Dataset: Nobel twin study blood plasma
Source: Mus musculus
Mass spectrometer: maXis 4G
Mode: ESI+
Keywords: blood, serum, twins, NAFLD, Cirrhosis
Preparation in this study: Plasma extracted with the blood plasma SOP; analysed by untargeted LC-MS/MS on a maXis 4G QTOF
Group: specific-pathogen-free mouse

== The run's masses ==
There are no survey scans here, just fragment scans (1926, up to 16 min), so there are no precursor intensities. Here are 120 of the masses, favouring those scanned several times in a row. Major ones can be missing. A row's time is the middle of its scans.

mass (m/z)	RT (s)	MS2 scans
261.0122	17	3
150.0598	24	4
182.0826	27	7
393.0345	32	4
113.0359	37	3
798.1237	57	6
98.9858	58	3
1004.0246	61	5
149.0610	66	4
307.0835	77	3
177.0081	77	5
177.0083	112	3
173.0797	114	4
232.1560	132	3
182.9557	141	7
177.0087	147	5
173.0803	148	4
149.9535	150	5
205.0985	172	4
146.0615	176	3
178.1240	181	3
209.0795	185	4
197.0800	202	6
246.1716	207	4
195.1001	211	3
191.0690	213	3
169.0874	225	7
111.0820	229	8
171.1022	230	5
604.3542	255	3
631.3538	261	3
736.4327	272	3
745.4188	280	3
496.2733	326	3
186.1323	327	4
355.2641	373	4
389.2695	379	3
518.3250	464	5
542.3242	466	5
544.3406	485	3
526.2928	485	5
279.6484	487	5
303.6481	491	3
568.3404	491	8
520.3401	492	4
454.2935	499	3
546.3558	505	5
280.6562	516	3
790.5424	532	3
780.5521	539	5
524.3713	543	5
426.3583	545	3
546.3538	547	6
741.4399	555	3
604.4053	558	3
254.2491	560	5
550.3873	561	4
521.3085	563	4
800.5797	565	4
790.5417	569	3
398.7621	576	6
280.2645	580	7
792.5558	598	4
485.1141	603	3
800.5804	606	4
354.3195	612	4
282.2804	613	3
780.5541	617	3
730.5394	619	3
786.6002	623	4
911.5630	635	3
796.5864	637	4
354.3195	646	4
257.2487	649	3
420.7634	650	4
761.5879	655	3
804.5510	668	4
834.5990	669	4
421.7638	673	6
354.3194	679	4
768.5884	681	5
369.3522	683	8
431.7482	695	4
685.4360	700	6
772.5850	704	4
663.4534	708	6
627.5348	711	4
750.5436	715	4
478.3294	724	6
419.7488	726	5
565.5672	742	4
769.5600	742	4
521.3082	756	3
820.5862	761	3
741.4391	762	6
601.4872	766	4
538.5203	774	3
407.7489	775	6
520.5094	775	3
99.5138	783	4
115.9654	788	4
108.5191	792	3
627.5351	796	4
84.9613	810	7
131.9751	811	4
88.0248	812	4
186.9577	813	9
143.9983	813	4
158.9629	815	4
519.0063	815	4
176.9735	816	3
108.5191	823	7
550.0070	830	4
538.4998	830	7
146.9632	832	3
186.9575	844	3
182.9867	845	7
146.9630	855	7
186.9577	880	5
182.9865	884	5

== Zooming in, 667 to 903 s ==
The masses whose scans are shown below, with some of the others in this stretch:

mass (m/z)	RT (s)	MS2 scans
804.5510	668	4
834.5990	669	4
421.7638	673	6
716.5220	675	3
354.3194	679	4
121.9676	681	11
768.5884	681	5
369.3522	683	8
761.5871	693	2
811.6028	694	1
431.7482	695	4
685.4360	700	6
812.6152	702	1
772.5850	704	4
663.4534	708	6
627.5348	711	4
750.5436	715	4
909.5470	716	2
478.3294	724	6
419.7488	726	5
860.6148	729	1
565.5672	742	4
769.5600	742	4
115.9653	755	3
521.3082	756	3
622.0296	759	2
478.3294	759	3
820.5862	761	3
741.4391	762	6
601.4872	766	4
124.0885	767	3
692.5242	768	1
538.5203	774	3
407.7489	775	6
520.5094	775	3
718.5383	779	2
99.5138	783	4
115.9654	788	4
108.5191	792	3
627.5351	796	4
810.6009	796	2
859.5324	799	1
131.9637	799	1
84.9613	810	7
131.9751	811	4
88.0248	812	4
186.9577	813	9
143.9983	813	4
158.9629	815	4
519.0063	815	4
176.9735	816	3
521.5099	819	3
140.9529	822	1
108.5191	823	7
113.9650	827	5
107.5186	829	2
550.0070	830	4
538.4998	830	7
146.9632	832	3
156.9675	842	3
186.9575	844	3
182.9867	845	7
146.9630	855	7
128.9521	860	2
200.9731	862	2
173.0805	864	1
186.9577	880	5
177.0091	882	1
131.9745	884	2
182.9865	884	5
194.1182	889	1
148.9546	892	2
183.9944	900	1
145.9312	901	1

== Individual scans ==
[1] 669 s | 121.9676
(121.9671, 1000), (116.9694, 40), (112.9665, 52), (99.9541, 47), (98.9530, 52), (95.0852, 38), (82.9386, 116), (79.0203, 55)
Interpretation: Likely inorganic or metal-containing ion. Estimated probability 0.65.

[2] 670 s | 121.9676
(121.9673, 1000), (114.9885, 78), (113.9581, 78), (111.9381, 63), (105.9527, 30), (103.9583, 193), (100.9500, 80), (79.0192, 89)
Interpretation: Likely inorganic or metal-containing ion. Estimated probability 0.65.

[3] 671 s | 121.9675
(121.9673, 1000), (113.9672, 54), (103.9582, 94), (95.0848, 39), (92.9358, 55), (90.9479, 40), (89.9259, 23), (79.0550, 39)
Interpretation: Likely inorganic or metal-containing ion. Estimated probability 0.65.

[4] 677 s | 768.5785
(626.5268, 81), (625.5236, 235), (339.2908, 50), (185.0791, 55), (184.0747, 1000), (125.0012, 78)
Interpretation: Tentative composition C44H81NO7P+. The selected precursor is its M+2 isotope peak. Estimated probability 0.61.

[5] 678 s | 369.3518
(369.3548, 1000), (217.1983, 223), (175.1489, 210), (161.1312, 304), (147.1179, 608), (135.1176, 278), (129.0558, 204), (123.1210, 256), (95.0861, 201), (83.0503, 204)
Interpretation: The ion is C27H45+.

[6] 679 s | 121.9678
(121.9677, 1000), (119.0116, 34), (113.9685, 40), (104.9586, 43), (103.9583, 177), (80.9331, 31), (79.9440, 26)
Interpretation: Likely inorganic or metal-containing ion. Estimated probability 0.65.

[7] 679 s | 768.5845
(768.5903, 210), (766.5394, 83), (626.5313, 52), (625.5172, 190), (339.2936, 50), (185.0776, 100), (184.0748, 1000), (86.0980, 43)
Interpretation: Tentative composition C44H81NO7P+. The selected precursor is its M+2 isotope peak. Estimated probability 0.85.

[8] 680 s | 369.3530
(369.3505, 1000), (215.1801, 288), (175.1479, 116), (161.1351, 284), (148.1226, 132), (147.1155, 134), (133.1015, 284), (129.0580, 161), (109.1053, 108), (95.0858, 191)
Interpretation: Not annotated.

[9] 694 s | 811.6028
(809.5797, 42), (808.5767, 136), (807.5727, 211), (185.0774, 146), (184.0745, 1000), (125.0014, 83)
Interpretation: Likely the lipid PC 38:4 (C46H84NO8P, [M+H]+). The selected precursor is its M+1 isotope peak. Estimated probability 0.85.

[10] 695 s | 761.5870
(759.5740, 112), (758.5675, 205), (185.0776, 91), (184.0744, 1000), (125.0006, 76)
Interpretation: Likely the lipid PC 34:1 (C42H82NO8P, [M+H]+). The selected precursor is its M+1 isotope peak. Estimated probability 0.85.

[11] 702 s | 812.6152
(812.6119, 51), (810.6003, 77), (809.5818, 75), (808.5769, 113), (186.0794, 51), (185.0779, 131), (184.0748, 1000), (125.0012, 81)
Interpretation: Ion C46H87NO8P+, likely [M+H]+ of C46H86NO8P; structure open. Estimated probability 0.92. Class: Glycerophospholipids. A better scan would help confirm this.
Peak assignments: 184.0748 C5H15NO4P+; 125.0012 C2H6O4P+

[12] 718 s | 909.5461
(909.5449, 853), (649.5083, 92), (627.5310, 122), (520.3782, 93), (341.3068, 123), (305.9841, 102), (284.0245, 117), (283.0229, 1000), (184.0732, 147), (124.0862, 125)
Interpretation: Not annotated.

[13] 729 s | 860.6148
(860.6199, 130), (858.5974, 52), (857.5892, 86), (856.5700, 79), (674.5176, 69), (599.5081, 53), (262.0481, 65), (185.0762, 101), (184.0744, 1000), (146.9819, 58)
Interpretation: Likely the lipid PC 42:7 (C50H86NO8P, [M+H]+). Estimated probability 0.83.
Peak assignments: 860.6199 C50H87NO8P+ precursor; 674.5176 C37H73NO7P+ loss of C13H14O; 599.5081 C39H67O4+; 262.0481 C9H13NO6P+; 184.0744 C5H15NO4P+

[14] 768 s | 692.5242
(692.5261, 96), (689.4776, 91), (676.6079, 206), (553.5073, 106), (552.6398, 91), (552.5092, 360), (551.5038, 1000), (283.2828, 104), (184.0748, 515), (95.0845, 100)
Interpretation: The ion is C37H75NO8P+.

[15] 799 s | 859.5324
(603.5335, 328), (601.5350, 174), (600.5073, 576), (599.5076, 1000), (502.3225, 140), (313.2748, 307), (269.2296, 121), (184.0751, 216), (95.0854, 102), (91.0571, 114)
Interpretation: Ion C45H80O13P+, likely [M+H]+ of C45H79O13P; structure open. Estimated probability 0.80.
Peak assignments: 601.5350 C36H74O4P+; 599.5076 C39H67O4+; 502.3225 C30H47O4P+•; 313.2748 C19H37O3+; 269.2296 C20H29+; 95.0854 C7H11+

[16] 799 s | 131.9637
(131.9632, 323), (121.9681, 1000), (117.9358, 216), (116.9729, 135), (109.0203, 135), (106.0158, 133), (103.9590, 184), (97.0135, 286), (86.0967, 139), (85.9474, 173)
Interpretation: Likely inorganic or metal-containing ion. A better scan would help confirm this. Estimated probability 0.78.

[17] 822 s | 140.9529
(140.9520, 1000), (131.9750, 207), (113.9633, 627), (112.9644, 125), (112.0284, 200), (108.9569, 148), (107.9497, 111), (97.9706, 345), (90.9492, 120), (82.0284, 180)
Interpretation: Likely inorganic or metal-containing ion. Estimated probability 0.65.

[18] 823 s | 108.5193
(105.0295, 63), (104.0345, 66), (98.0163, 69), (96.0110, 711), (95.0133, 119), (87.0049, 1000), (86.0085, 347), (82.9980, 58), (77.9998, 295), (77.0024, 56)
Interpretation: No annotation.

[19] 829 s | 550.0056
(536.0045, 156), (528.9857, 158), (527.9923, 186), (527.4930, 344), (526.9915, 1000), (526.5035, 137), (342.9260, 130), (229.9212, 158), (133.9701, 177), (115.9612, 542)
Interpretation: Likely inorganic or metal-containing ion. Estimated probability 0.65.

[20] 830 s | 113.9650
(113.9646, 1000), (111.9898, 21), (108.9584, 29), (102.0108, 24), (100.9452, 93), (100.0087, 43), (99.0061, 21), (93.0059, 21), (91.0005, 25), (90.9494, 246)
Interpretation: Likely inorganic or metal-containing ion. Estimated probability 0.80.

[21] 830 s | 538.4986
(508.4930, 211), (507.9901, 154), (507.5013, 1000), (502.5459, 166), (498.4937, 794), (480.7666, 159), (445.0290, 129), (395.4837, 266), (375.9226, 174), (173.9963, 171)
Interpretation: Precursor loses CH2O to 508.4930.

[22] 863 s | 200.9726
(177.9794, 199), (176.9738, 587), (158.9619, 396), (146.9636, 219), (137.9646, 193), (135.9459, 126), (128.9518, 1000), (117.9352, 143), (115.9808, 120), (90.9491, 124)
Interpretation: Likely inorganic or metal-containing ion. Estimated probability 0.80.

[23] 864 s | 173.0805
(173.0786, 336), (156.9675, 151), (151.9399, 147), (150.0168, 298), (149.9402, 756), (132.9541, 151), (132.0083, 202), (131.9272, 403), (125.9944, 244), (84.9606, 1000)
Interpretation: Tentative composition C8H13O4+. This spectrum alone may not be enough to confirm it. Much of the strong signal is not assigned to this ion.

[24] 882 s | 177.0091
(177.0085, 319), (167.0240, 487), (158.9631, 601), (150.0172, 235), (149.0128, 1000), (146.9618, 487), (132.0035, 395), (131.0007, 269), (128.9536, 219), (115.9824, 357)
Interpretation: Unknown.

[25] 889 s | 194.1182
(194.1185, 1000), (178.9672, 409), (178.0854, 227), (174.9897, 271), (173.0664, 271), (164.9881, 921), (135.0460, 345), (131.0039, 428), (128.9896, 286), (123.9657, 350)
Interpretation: Tentative composition C11H16NO2+. Much of the strong signal is not assigned to this ion.

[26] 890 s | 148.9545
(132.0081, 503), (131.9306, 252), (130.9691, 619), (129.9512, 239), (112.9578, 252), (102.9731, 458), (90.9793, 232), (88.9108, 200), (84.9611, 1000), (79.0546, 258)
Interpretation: Likely inorganic or metal-containing ion. Estimated probability 0.65.

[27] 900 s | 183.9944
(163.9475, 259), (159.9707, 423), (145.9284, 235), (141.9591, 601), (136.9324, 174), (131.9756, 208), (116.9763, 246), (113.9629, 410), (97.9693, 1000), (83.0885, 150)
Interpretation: Likely inorganic or metal-containing ion. Estimated probability 0.65.

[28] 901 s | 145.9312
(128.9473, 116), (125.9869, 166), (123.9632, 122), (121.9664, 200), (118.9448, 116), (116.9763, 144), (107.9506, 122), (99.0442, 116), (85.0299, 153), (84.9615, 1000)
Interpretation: Likely inorganic or metal-containing ion. Estimated probability 0.65.

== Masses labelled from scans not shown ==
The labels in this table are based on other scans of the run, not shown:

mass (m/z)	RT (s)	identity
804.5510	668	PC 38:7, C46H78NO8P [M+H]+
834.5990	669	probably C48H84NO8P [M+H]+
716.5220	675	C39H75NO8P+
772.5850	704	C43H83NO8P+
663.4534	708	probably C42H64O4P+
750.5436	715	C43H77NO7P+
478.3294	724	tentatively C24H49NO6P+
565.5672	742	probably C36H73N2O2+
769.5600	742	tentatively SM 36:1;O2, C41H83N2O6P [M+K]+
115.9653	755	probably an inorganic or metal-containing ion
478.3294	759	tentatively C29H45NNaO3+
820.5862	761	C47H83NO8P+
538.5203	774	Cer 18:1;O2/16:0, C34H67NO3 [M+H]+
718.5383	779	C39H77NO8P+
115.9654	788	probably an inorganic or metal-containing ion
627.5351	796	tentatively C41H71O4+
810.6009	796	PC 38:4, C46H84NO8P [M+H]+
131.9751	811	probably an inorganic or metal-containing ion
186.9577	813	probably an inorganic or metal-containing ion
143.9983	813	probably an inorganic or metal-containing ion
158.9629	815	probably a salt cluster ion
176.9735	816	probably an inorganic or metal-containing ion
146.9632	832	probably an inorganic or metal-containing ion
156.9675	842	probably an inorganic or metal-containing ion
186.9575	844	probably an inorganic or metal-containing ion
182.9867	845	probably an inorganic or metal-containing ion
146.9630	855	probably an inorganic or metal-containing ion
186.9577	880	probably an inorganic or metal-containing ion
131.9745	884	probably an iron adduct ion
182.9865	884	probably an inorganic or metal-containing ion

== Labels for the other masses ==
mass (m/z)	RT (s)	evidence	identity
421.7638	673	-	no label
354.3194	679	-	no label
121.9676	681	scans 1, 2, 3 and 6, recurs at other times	probably an inorganic or metal-containing ion (perhaps background, or a peak's tail)
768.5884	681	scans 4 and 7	perhaps an isotope peak of C44H81NO7P+
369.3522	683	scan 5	probably C27H45+
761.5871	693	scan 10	perhaps an isotope peak of C42H83NO8P+
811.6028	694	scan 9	perhaps an isotope peak of C46H85NO8P+
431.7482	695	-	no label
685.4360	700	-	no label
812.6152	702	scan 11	probably C46H86NO8P [M+H]+
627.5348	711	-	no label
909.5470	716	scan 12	no label
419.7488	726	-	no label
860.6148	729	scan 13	likely PC 42:7, C50H86NO8P [M+H]+
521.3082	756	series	likely an ethoxylated polymer, one of a series with steps of C2H4O
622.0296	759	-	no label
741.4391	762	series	likely an ethoxylated polymer, one of a series with steps of C2H4O
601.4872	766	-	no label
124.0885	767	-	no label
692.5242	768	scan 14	probably C37H75NO8P+
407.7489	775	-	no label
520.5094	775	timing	probably [M+H-H2O]+ of the molecule that gives 538.5203 (Cer 18:1;O2/16:0)
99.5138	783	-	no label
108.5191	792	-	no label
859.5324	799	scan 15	probably C45H79O13P [M+H]+
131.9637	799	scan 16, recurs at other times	probably an inorganic or metal-containing ion (perhaps background, or a peak's tail)
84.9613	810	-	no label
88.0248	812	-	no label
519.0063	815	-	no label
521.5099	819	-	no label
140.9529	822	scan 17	probably an inorganic or metal-containing ion
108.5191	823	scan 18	no label
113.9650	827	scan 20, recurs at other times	probably an inorganic or metal-containing ion (perhaps background, or a peak's tail)
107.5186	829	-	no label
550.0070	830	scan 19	probably an inorganic or metal-containing ion
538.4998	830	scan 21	no label
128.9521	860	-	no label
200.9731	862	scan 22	probably an inorganic or metal-containing ion
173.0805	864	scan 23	tentatively C8H13O4+ (the spectrum may be mixed)
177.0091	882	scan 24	no label
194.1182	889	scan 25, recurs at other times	tentatively C11H16NO2+ (the spectrum may be mixed) (perhaps background, or a peak's tail)
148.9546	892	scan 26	probably an inorganic or metal-containing ion
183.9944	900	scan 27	probably an inorganic or metal-containing ion
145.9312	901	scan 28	probably an inorganic or metal-containing ion

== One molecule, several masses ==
- At 774 s, 2 masses probably come from one molecule, Cer 18:1;O2/16:0 (C34H67NO3): 538.5203 [M+H]+ and 520.5094 [M+H-H2O]+.